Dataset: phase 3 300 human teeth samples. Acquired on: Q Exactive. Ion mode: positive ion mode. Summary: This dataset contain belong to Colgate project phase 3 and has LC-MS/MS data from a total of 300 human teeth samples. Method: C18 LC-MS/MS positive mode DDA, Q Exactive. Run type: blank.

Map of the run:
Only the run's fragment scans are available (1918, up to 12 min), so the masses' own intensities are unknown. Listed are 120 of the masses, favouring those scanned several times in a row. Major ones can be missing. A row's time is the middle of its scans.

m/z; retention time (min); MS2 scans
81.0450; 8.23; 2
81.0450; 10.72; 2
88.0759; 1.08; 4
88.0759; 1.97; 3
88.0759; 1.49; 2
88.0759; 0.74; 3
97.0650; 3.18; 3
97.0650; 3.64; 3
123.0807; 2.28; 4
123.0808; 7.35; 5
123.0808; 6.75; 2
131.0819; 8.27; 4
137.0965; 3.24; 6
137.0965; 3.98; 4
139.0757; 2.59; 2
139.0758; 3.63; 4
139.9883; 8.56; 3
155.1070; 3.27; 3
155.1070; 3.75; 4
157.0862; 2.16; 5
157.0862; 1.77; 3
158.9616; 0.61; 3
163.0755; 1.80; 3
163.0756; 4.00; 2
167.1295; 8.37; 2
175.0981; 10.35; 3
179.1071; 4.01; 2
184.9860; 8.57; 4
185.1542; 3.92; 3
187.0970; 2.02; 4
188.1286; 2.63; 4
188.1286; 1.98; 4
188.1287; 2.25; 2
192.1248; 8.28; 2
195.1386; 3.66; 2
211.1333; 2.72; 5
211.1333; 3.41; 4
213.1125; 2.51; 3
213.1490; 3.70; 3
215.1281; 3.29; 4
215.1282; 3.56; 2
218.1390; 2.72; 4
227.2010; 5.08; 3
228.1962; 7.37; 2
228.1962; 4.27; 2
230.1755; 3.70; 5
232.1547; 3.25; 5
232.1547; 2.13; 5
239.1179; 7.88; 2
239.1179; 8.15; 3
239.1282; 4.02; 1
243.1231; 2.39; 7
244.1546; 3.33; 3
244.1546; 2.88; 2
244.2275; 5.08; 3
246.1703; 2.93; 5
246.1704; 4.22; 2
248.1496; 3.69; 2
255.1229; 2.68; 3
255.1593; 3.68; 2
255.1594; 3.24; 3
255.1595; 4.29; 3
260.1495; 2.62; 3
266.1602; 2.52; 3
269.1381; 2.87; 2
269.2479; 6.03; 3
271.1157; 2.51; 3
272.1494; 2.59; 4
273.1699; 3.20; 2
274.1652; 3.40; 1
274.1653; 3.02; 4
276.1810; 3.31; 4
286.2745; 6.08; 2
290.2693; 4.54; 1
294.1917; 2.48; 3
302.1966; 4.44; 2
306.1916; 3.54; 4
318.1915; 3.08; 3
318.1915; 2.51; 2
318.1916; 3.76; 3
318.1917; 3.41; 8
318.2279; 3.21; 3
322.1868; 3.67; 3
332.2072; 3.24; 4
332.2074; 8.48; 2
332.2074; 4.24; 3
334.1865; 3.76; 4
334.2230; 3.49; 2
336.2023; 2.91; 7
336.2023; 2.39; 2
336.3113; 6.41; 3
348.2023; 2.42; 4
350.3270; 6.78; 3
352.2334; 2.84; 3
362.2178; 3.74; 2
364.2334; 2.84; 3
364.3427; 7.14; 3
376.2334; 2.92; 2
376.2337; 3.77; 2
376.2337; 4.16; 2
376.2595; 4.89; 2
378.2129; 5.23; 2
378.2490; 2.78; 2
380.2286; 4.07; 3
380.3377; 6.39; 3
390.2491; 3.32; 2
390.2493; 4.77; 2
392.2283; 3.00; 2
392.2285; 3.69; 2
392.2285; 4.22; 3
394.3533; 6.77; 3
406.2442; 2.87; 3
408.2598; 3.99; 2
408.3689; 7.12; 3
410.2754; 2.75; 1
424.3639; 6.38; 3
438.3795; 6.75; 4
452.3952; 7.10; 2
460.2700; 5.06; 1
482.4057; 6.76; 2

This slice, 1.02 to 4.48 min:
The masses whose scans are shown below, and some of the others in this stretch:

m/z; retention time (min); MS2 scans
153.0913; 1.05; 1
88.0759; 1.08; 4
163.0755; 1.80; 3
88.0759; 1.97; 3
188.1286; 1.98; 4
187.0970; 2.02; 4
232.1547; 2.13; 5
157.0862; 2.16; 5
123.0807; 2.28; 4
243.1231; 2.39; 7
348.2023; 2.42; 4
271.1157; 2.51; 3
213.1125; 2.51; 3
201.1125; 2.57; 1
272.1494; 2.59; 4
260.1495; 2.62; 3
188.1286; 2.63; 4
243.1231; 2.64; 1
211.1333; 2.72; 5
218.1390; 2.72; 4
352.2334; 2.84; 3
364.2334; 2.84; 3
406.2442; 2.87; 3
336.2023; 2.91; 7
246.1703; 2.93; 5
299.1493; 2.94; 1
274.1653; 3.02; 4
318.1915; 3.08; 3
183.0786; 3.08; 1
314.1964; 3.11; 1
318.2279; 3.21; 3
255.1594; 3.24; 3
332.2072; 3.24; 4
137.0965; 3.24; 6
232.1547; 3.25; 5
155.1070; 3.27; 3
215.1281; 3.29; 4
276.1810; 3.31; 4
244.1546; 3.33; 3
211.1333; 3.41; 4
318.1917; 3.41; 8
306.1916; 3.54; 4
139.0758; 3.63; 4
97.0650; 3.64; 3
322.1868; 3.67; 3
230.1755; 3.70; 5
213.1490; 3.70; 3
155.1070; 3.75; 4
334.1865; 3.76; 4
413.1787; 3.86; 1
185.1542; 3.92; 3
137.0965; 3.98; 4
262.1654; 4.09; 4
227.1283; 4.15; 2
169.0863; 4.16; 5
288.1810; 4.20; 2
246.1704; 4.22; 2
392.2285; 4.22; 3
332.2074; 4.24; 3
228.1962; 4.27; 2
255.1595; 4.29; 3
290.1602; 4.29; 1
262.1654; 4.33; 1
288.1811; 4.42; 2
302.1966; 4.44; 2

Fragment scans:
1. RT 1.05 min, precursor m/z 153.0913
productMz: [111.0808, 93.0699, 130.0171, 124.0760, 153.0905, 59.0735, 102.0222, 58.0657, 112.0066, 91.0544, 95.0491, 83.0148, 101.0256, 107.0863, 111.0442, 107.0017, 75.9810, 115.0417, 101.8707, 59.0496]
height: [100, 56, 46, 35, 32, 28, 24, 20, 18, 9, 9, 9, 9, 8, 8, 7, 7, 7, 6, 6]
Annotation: Ion formula probably C9H13O2+. Possibly formed in the source.

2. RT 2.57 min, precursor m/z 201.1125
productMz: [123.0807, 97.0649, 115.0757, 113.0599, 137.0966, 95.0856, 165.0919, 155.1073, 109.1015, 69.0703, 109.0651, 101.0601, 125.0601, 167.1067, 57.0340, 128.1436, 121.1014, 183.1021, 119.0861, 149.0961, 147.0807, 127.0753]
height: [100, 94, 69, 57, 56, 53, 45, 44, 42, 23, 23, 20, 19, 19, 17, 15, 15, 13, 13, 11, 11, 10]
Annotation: Composition C10H17O4+; not identified further.
Assigned peaks:
183.1021: C10H15O3+ loss of H2O
165.0919: C10H13O2+ loss of 2 H2O
155.1073: C9H15O2+ loss of CH2O2
147.0807: C10H11O+ loss of 3 H2O
137.0966: C9H13O+ loss of CH2O2 + H2O
127.0753: C7H11O2+ loss of C3H6O2
125.0601: C7H9O2+ loss of C3H8O2
121.1014: C9H13+ loss of CH4O4
119.0861: C9H11+
115.0757: C6H11O2+ loss of C4H6O2
113.0599: C6H9O2+ loss of C4H8O2
109.1015: C8H13+ loss of C2H4O4
109.0651: C7H9O+ loss of C3H8O3
101.0601: C5H9O2+
97.0649: C6H9O+
95.0856: C7H11+
69.0703: C5H9+
57.0340: C3H5O+

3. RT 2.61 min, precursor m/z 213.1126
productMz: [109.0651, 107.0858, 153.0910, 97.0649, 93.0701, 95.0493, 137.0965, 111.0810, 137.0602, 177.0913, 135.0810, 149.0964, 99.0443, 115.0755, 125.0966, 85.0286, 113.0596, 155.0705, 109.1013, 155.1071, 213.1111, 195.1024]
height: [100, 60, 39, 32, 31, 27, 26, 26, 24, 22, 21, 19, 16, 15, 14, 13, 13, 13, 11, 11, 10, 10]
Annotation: Composition C11H17O4+; not identified further.
Assigned peaks:
213.1111: precursor
195.1024: C11H15O3+ loss of H2O
177.0913: C11H13O2+ loss of 2 H2O
155.1071: C9H15O2+ loss of C2H2O2
155.0705: C8H11O3+ loss of C3H6O
153.0910: C9H13O2+ loss of C2H4O2
149.0964: C10H13O+ loss of CH2O2 + H2O
137.0965: C9H13O+ loss of C2H4O3
137.0602: C8H9O2+ loss of C3H8O2
135.0810: C9H11O+ loss of C2H6O3
125.0966: C8H13O+ loss of C3H4O3
115.0755: C6H11O2+ loss of C5H6O2
113.0596: C6H9O2+
111.0810: C7H11O+
109.1013: C8H13+
109.0651: C7H9O+
107.0858: C8H11+
99.0443: C5H7O2+
97.0649: C6H9O+
95.0493: C6H7O+
93.0701: C7H9+
85.0286: C4H5O2+

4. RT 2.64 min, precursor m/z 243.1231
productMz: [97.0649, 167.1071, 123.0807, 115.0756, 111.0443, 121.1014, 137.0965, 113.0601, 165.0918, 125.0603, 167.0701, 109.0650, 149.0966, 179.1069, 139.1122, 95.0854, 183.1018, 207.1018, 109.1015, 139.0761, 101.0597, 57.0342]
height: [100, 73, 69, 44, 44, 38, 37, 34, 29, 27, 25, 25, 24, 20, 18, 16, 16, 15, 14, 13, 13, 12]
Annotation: C12H19O5+; most likely C12H18O5 as [M+H]+. No structure assigned.
Assigned peaks:
207.1018: C12H15O3+ loss of 2 H2O
183.1018: C10H15O3+ loss of C2H4O2
179.1069: C11H15O2+ loss of CH2O2 + H2O
167.1071: C10H15O2+ loss of C2H4O3
167.0701: C9H11O3+ loss of C3H8O2
165.0918: C10H13O2+ loss of C2H6O3
149.0966: C10H13O+ loss of C2H6O4
139.1122: C9H15O+
139.0761: C8H11O2+
137.0965: C9H13O+
125.0603: C7H9O2+
121.1014: C9H13+
115.0756: C6H11O2+
113.0601: C6H9O2+
111.0443: C6H7O2+
109.1015: C8H13+
109.0650: C7H9O+
101.0597: C5H9O2+
97.0649: C6H9O+
95.0854: C7H11+
57.0342: C3H5O+

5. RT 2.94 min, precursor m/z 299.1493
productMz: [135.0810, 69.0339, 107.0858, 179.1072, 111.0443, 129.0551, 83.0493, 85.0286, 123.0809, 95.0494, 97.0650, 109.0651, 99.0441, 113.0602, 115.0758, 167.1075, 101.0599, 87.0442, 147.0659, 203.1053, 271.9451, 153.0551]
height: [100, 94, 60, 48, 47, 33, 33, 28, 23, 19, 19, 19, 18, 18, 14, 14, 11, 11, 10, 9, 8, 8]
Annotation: Ion formula probably C15H23O6+. Another ion of the same compound would help confirm this.
Assigned peaks:
179.1072: C11H15O2+
167.1075: C10H15O2+
153.0551: C8H9O3+
147.0659: C6H11O4+
135.0810: C9H11O+
129.0551: C6H9O3+
115.0758: C6H11O2+
113.0602: C6H9O2+
111.0443: C6H7O2+
109.0651: C7H9O+
107.0858: C8H11+
101.0599: C5H9O2+
99.0441: C5H7O2+
97.0650: C6H9O+
95.0494: C6H7O+
87.0442: C4H7O2+
85.0286: C4H5O2+
83.0493: C5H7O+
69.0339: C4H5O+

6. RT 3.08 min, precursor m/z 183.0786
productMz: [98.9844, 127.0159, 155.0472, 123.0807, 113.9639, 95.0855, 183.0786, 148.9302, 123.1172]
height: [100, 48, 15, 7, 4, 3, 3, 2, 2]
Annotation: Best structure, with high confidence: Triethyl phosphate, CCOP(=O)(OCC)OCC (C6H15O4P, [M+H]+).
Candidates for C6H15O4P [M+H]+, with the chance of each:
Triethyl phosphate, CCOP(=O)(OCC)OCC: 0.98
other: 0.02
Assigned peaks:
183.0786: precursor
155.0472: C4H12O4P+ loss of C2H4
127.0159: C2H8O4P+ loss of C4H8
98.9844: H4O4P+ loss of C6H12

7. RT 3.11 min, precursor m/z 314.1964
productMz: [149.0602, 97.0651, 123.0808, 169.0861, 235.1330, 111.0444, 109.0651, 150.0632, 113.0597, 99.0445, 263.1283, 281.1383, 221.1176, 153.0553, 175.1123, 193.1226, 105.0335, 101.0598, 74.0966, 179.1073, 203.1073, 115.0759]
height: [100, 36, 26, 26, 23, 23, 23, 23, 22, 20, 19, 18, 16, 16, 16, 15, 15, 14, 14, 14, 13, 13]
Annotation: C16H28NO5+; most likely C16H24O5 as [M+NH4]+. No structure assigned.
Assigned peaks:
235.1330: C14H19O3+
221.1176: C13H17O3+
203.1073: C13H15O2+
193.1226: C12H17O2+
179.1073: C11H15O2+
169.0861: C9H13O3+
153.0553: C8H9O3+
149.0602: C9H9O2+
115.0759: C6H11O2+
113.0597: C6H9O2+
111.0444: C6H7O2+
109.0651: C7H9O+
105.0335: C7H5O+
101.0598: C5H9O2+
99.0445: C5H7O2+
97.0651: C6H9O+

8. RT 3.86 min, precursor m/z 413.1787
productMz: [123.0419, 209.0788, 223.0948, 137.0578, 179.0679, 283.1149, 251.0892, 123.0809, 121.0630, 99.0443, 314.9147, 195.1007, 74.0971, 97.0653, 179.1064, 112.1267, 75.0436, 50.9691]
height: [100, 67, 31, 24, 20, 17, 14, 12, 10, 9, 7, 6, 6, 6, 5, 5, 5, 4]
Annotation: C18H30NaO9+; most likely C18H30O9 as [M+Na]+. No structure assigned.
Assigned peaks:
251.0892: C11H16NaO5+
223.0948: C10H16NaO4+
209.0788: C9H14NaO4+
195.1007: C9H16NaO3+
179.1064: C11H15O2+
179.0679: C8H12NaO3+
137.0578: C6H10NaO2+
123.0419: C5H8NaO2+
121.0630: C6H10NaO+
99.0443: C5H7O2+
97.0653: C6H9O+
75.0436: C3H7O2+

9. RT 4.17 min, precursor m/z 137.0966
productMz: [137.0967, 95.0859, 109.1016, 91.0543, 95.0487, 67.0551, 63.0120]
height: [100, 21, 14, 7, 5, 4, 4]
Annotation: Composition C9H13O+; not identified further.
Candidates for C9H12O [M+H]+, with the chance of each:
bicyclo[2.2.2]oct-1-ene-2-carbaldehyde, O=CC1=C2CCC(CC2)C1: 0.09
cycloocta-1,6-diene-1-carbaldehyde, O=CC1=CCCCC=CC1: 0.06
cycloocta-2,6-diene-1-carbaldehyde, O=CC1C=CCCC=CC1: 0.04
6,6-dimethylcyclohexa-1,3-diene-1-carbaldehyde, CC1(C)CC=CC=C1C=O: 0.03
other: 0.78
Assigned peaks:
137.0967: precursor
109.1016: C8H13+ loss of CO
95.0859: C7H11+ loss of C2H2O
95.0487: C6H7O+ loss of C3H6
91.0543: C7H7+ loss of C2H6O
67.0551: C5H7+ loss of C4H6O

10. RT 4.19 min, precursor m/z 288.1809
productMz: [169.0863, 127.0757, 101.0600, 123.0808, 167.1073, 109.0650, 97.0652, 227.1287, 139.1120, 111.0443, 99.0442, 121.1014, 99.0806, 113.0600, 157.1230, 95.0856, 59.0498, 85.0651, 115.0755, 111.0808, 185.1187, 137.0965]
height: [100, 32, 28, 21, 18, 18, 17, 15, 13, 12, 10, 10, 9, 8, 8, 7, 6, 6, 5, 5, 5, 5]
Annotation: Composition C14H26NO5+; not identified further.
Assigned peaks:
227.1287: C12H19O4+ loss of C2H7NO
185.1187: C10H17O3+
169.0863: C9H13O3+
167.1073: C10H15O2+
157.1230: C9H17O2+
139.1120: C9H15O+
137.0965: C9H13O+
127.0757: C7H11O2+
121.1014: C9H13+
115.0755: C6H11O2+
113.0600: C6H9O2+
111.0808: C7H11O+
111.0443: C6H7O2+
109.0650: C7H9O+
101.0600: C5H9O2+
99.0806: C6H11O+
99.0442: C5H7O2+
97.0652: C6H9O+
95.0856: C7H11+
85.0651: C5H9O+
59.0498: C3H7O+

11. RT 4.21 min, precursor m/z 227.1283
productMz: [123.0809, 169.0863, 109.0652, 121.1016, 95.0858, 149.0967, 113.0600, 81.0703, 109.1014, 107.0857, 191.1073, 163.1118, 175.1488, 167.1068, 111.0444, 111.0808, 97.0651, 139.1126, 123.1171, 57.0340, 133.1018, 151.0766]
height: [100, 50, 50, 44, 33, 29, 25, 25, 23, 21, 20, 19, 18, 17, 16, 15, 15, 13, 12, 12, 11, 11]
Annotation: Composition C12H19O4+; not identified further.
Assigned peaks:
191.1073: C12H15O2+ loss of 2 H2O
169.0863: C9H13O3+ loss of C3H6O
167.1068: C10H15O2+ loss of C2H4O2
163.1118: C11H15O+ loss of CH2O2 + H2O
151.0766: C9H11O2+ loss of C3H8O2
149.0967: C10H13O+ loss of C2H6O3
139.1126: C9H15O+ loss of C3H4O3
133.1018: C10H13+ loss of C2H6O4
123.1171: C9H15+
121.1016: C9H13+
113.0600: C6H9O2+
111.0808: C7H11O+
111.0444: C6H7O2+
109.1014: C8H13+
109.0652: C7H9O+
107.0857: C8H11+
97.0651: C6H9O+
95.0858: C7H11+
81.0703: C6H9+
57.0340: C3H5O+

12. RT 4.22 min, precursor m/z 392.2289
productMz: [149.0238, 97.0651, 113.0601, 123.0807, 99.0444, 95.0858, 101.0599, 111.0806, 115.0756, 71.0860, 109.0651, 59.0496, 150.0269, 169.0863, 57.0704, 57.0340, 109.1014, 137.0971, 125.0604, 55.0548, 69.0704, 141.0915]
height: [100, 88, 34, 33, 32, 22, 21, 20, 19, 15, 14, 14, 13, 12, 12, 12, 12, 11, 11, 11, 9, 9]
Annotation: C18H34NO8+; most likely C18H30O8 as [M+NH4]+. No structure assigned.
Assigned peaks:
169.0863: C9H13O3+
149.0238: C8H5O3+
141.0915: C8H13O2+
137.0971: C9H13O+
125.0604: C7H9O2+
115.0756: C6H11O2+
113.0601: C6H9O2+
111.0806: C7H11O+
109.1014: C8H13+
109.0651: C7H9O+
101.0599: C5H9O2+
99.0444: C5H7O2+
97.0651: C6H9O+
95.0858: C7H11+
71.0860: C5H11+
69.0704: C5H9+
59.0496: C3H7O+
57.0704: C4H9+
57.0340: C3H5O+
55.0548: C4H7+

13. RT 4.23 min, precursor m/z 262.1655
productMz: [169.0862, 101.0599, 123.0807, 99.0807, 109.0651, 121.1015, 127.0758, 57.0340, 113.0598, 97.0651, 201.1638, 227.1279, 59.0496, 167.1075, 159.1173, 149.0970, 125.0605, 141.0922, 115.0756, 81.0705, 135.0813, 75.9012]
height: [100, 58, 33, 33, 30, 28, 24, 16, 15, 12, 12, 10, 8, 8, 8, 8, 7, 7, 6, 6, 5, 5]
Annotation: C12H24NO5+; most likely C12H20O5 as [M+NH4]+. No structure assigned.
Assigned peaks:
227.1279: C12H19O4+ loss of H2O + NH3
169.0862: C9H13O3+
167.1075: C10H15O2+
149.0970: C10H13O+
141.0922: C8H13O2+
135.0813: C9H11O+
127.0758: C7H11O2+
125.0605: C7H9O2+
121.1015: C9H13+
115.0756: C6H11O2+
113.0598: C6H9O2+
109.0651: C7H9O+
101.0599: C5H9O2+
99.0807: C6H11O+
97.0651: C6H9O+
81.0705: C6H9+
59.0496: C3H7O+
57.0340: C3H5O+

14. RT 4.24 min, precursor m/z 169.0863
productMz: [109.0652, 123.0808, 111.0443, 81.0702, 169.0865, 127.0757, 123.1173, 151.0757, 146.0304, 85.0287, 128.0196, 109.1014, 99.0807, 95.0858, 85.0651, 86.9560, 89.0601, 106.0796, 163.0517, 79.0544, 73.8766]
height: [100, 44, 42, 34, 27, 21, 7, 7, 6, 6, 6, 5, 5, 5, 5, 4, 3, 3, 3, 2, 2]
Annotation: Composition C9H13O3+; not identified further.
Assigned peaks:
169.0865: precursor
151.0757: C9H11O2+ loss of H2O
127.0757: C7H11O2+ loss of C2H2O
111.0443: C6H7O2+ loss of C3H6O
109.0652: C7H9O+ loss of C2H4O2
99.0807: C6H11O+ loss of C3H2O2
95.0858: C7H11+ loss of C2H2O3
85.0651: C5H9O+ loss of C4H4O2
85.0287: C4H5O2+ loss of C5H8O
81.0702: C6H9+ loss of C3H4O3

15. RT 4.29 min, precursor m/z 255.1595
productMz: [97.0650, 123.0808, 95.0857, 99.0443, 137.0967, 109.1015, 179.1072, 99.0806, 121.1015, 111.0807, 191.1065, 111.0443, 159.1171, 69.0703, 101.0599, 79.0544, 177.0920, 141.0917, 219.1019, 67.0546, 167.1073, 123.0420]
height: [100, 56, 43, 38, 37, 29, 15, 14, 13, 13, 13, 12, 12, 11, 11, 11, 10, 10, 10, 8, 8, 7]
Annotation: Composition C14H23O4+; not identified further.
Assigned peaks:
191.1065: C12H15O2+
179.1072: C11H15O2+ loss of C3H8O2
177.0920: C11H13O2+
167.1073: C10H15O2+ loss of C4H8O2
159.1171: C12H15+
141.0917: C8H13O2+
137.0967: C9H13O+
121.1015: C9H13+
111.0807: C7H11O+
111.0443: C6H7O2+
109.1015: C8H13+
101.0599: C5H9O2+
99.0806: C6H11O+
99.0443: C5H7O2+
97.0650: C6H9O+
95.0857: C7H11+
79.0544: C6H7+
69.0703: C5H9+
67.0546: C5H7+

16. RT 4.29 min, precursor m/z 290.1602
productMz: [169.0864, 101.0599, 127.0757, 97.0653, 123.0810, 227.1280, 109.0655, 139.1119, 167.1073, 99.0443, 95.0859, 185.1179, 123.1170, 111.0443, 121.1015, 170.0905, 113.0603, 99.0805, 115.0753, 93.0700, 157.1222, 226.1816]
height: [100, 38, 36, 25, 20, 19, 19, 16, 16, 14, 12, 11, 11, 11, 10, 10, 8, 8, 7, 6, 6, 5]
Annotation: C13H24NO6+; most likely C13H20O6 as [M+NH4]+. No structure assigned.
Assigned peaks:
227.1280: C12H19O4+ loss of CH5NO2
185.1179: C10H17O3+
169.0864: C9H13O3+
167.1073: C10H15O2+
157.1222: C9H17O2+
139.1119: C9H15O+
127.0757: C7H11O2+
123.1170: C9H15+
121.1015: C9H13+
115.0753: C6H11O2+
113.0603: C6H9O2+
111.0443: C6H7O2+
109.0655: C7H9O+
101.0599: C5H9O2+
99.0805: C6H11O+
99.0443: C5H7O2+
97.0653: C6H9O+
95.0859: C7H11+
93.0700: C7H9+

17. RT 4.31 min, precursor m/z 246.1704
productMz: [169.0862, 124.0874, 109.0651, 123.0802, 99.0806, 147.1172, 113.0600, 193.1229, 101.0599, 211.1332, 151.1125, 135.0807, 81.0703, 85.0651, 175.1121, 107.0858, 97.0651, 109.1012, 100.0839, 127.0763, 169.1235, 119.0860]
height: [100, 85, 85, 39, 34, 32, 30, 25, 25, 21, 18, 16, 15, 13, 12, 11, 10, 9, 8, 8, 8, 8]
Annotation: C12H24NO4+; most likely C12H20O4 as [M+NH4]+. No structure assigned.
Assigned peaks:
211.1332: C12H19O3+ loss of H2O + NH3
193.1229: C12H17O2+ loss of 2 H2O + NH3
175.1121: C12H15O+
169.1235: C10H17O2+ loss of C2H7NO2
169.0862: C9H13O3+
151.1125: C10H15O+
147.1172: C11H15+
135.0807: C9H11O+
127.0763: C7H11O2+
119.0860: C9H11+
113.0600: C6H9O2+
109.1012: C8H13+
109.0651: C7H9O+
107.0858: C8H11+
101.0599: C5H9O2+
99.0806: C6H11O+
97.0651: C6H9O+
85.0651: C5H9O+
81.0703: C6H9+

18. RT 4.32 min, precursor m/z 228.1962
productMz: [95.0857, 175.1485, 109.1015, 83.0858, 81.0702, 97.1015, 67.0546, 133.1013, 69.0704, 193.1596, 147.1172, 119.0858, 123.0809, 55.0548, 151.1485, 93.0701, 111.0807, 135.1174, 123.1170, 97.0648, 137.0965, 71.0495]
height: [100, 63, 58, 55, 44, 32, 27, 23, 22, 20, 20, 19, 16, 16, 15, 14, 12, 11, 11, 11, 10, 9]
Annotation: Composition C13H26NO2+; not identified further. Likely class: Fatty Acyls.
Assigned peaks:
193.1596: C13H21O+ loss of H2O + NH3
175.1485: C13H19+ loss of 2 H2O + NH3
151.1485: C11H19+ loss of C2H7NO2
147.1172: C11H15+
135.1174: C10H15+
133.1013: C10H13+
123.1170: C9H15+
119.0858: C9H11+
111.0807: C7H11O+
109.1015: C8H13+
97.1015: C7H13+
97.0648: C6H9O+
95.0857: C7H11+
93.0701: C7H9+
83.0858: C6H11+
81.0702: C6H9+
71.0495: C4H7O+
69.0704: C5H9+
67.0546: C5H7+
55.0548: C4H7+

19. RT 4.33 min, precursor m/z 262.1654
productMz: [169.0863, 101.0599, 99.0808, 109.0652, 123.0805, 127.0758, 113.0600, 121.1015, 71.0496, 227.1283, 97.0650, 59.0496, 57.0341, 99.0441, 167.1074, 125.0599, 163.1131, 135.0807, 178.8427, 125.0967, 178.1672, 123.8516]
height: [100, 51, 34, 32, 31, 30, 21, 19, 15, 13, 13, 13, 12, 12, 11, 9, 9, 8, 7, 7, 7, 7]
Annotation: C12H24NO5+; most likely C12H20O5 as [M+NH4]+. No structure assigned.
Assigned peaks:
227.1283: C12H19O4+ loss of H2O + NH3
169.0863: C9H13O3+
167.1074: C10H15O2+
163.1131: C11H15O+
135.0807: C9H11O+
127.0758: C7H11O2+
125.0967: C8H13O+
125.0599: C7H9O2+
121.1015: C9H13+
113.0600: C6H9O2+
109.0652: C7H9O+
101.0599: C5H9O2+
99.0808: C6H11O+
99.0441: C5H7O2+
97.0650: C6H9O+
71.0496: C4H7O+
59.0496: C3H7O+
57.0341: C3H5O+

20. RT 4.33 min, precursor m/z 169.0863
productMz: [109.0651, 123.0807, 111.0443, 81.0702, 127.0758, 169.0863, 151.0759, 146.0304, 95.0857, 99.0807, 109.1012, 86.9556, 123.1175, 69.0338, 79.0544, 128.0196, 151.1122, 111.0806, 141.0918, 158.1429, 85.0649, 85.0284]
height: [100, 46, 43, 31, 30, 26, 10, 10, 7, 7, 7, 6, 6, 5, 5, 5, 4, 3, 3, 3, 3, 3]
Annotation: Composition C9H13O3+; not identified further.
Assigned peaks:
169.0863: precursor
151.0759: C9H11O2+ loss of H2O
127.0758: C7H11O2+ loss of C2H2O
111.0443: C6H7O2+ loss of C3H6O
109.0651: C7H9O+ loss of C2H4O2
99.0807: C6H11O+ loss of C3H2O2
95.0857: C7H11+ loss of C2H2O3
81.0702: C6H9+ loss of C3H4O3
79.0544: C6H7+ loss of C3H6O3
69.0338: C4H5O+

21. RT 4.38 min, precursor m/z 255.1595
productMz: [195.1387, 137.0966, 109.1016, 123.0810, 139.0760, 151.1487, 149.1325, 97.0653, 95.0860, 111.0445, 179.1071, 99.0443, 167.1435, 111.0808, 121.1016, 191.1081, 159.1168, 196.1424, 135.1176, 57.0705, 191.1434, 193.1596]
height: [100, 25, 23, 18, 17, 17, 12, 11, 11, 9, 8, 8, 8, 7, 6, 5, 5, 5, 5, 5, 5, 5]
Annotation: C14H23O4+; most likely C14H22O4 as [M+H]+. No structure assigned.
Assigned peaks:
195.1387: C12H19O2+ loss of C2H4O2
193.1596: C13H21O+ loss of CH2O3
191.1434: C13H19O+ loss of CH2O2 + H2O
191.1081: C12H15O2+
179.1071: C11H15O2+ loss of C3H8O2
167.1435: C11H19O+ loss of C3H4O3
159.1168: C12H15+
151.1487: C11H19+
149.1325: C11H17+
139.0760: C8H11O2+
137.0966: C9H13O+
135.1176: C10H15+
121.1016: C9H13+
111.0808: C7H11O+
111.0445: C6H7O2+
109.1016: C8H13+
99.0443: C5H7O2+
97.0653: C6H9O+
95.0860: C7H11+
57.0705: C4H9+

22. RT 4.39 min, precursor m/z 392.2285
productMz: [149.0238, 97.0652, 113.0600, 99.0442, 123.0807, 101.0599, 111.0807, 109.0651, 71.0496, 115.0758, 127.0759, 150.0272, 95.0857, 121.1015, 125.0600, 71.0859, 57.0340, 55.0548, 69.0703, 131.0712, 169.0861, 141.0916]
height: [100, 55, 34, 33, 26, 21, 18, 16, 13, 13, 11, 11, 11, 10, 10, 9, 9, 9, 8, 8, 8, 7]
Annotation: C18H34NO8+; most likely C18H30O8 as [M+NH4]+. No structure assigned.
Assigned peaks:
169.0861: C9H13O3+
149.0238: C8H5O3+
141.0916: C8H13O2+
131.0712: C6H11O3+
127.0759: C7H11O2+
125.0600: C7H9O2+
121.1015: C9H13+
115.0758: C6H11O2+
113.0600: C6H9O2+
111.0807: C7H11O+
109.0651: C7H9O+
101.0599: C5H9O2+
99.0442: C5H7O2+
97.0652: C6H9O+
95.0857: C7H11+
71.0859: C5H11+
71.0496: C4H7O+
69.0703: C5H9+
57.0340: C3H5O+
55.0548: C4H7+

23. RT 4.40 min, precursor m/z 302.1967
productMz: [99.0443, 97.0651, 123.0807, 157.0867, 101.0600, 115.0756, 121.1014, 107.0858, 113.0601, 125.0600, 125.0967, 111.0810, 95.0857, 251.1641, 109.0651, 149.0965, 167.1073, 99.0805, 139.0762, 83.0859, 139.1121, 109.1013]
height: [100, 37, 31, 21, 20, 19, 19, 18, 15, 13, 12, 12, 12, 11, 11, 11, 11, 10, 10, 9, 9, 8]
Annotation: Composition C15H28NO5+; not identified further.
Assigned peaks:
167.1073: C10H15O2+
157.0867: C8H13O3+
149.0965: C10H13O+
139.1121: C9H15O+
139.0762: C8H11O2+
125.0967: C8H13O+
125.0600: C7H9O2+
121.1014: C9H13+
115.0756: C6H11O2+
113.0601: C6H9O2+
111.0810: C7H11O+
109.1013: C8H13+
109.0651: C7H9O+
107.0858: C8H11+
101.0600: C5H9O2+
99.0805: C6H11O+
99.0443: C5H7O2+
97.0651: C6H9O+
95.0857: C7H11+
83.0859: C6H11+

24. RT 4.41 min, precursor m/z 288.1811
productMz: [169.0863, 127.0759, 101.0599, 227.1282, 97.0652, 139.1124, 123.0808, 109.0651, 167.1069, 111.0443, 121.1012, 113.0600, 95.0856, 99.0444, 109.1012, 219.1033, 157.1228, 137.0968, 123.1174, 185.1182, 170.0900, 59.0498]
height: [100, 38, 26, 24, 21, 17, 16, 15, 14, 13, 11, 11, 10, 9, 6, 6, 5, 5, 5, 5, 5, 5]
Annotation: Composition C14H26NO5+; not identified further.
Assigned peaks:
227.1282: C12H19O4+ loss of C2H7NO
185.1182: C10H17O3+
169.0863: C9H13O3+
167.1069: C10H15O2+
157.1228: C9H17O2+
139.1124: C9H15O+
137.0968: C9H13O+
127.0759: C7H11O2+
123.1174: C9H15+
121.1012: C9H13+
113.0600: C6H9O2+
111.0443: C6H7O2+
109.1012: C8H13+
109.0651: C7H9O+
101.0599: C5H9O2+
99.0444: C5H7O2+
97.0652: C6H9O+
95.0856: C7H11+
59.0498: C3H7O+

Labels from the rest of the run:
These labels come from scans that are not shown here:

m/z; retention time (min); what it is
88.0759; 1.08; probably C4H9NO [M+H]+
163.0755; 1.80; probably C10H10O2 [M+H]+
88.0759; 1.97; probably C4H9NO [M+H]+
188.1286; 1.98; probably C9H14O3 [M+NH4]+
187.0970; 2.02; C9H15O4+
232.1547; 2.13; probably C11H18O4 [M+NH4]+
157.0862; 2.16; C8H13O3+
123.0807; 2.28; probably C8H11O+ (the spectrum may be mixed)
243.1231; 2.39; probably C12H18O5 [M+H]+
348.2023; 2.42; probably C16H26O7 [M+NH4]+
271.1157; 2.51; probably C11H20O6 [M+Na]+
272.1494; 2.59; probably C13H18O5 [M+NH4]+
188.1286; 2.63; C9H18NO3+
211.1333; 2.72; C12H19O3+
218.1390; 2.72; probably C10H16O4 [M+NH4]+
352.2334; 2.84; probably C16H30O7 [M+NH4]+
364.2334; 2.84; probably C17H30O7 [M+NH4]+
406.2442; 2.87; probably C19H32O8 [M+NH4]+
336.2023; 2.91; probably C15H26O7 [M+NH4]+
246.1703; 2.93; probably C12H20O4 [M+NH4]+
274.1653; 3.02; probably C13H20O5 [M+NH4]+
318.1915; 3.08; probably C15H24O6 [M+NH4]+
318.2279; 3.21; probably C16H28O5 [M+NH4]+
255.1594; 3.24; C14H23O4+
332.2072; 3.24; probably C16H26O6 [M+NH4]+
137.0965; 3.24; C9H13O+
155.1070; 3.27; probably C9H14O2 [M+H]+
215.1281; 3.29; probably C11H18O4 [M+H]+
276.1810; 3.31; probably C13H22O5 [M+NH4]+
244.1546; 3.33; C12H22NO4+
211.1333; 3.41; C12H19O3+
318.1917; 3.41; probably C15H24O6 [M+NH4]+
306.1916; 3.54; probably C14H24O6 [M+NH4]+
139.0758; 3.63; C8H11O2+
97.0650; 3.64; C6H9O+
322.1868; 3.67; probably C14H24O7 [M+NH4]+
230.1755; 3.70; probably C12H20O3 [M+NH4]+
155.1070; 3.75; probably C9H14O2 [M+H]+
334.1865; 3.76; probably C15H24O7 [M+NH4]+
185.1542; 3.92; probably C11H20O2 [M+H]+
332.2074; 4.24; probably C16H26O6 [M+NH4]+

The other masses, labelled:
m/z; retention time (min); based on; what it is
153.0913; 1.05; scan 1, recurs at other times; tentatively C9H13O2+ (perhaps background, or a peak's tail)
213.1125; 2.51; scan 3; C11H17O4+
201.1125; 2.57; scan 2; C10H17O4+
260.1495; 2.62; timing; probably [M+NH4]+ of the molecule that gives 243.1231 (C12H18O5)
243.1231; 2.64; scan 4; probably C12H18O5 [M+H]+
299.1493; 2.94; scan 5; tentatively C15H23O6+
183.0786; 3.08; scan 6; Triethyl phosphate, C6H15O4P [M+H]+, usually a lab contaminant
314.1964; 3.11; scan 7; probably C16H24O5 [M+NH4]+
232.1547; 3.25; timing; probably [M+NH4]+ of the molecule that gives 215.1281 (C11H18O4)
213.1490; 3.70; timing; probably [M+H]+ of the molecule that gives 230.1755 (C12H20O3)
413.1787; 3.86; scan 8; probably C18H30O9 [M+Na]+
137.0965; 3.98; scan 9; C9H13O+
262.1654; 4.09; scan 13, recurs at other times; probably C12H20O5 [M+NH4]+ (perhaps background, or a peak's tail)
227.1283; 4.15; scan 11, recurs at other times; C12H19O4+ (perhaps background, or a peak's tail)
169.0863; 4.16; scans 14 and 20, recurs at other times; C9H13O3+ (perhaps background, or a peak's tail)
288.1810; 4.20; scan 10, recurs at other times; C14H26NO5+ (perhaps background, or a peak's tail)
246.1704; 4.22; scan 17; probably C12H20O4 [M+NH4]+
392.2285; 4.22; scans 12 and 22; probably C18H30O8 [M+NH4]+
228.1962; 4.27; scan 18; C13H26NO2+
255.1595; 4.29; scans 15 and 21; probably C14H22O4 [M+H]+
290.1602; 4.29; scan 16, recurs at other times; probably C13H20O6 [M+NH4]+ (perhaps background, or a peak's tail)
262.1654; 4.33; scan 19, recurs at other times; probably C12H20O5 [M+NH4]+ (perhaps background, or a peak's tail)
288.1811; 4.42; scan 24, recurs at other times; C14H26NO5+ (perhaps background, or a peak's tail)
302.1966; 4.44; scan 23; C15H28NO5+

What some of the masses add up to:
- At 2.64 min, 2 masses probably come from one molecule, C12H18O5: 243.1231 [M+H]+ and 260.1495 [M+NH4]+.
- At 3.29 min, 2 masses probably come from one molecule, C11H18O4: 215.1281 [M+H]+ and 232.1547 [M+NH4]+.
- At 3.70 min, 2 masses probably come from one molecule, C12H20O3: 230.1755 [M+NH4]+ and 213.1490 [M+H]+.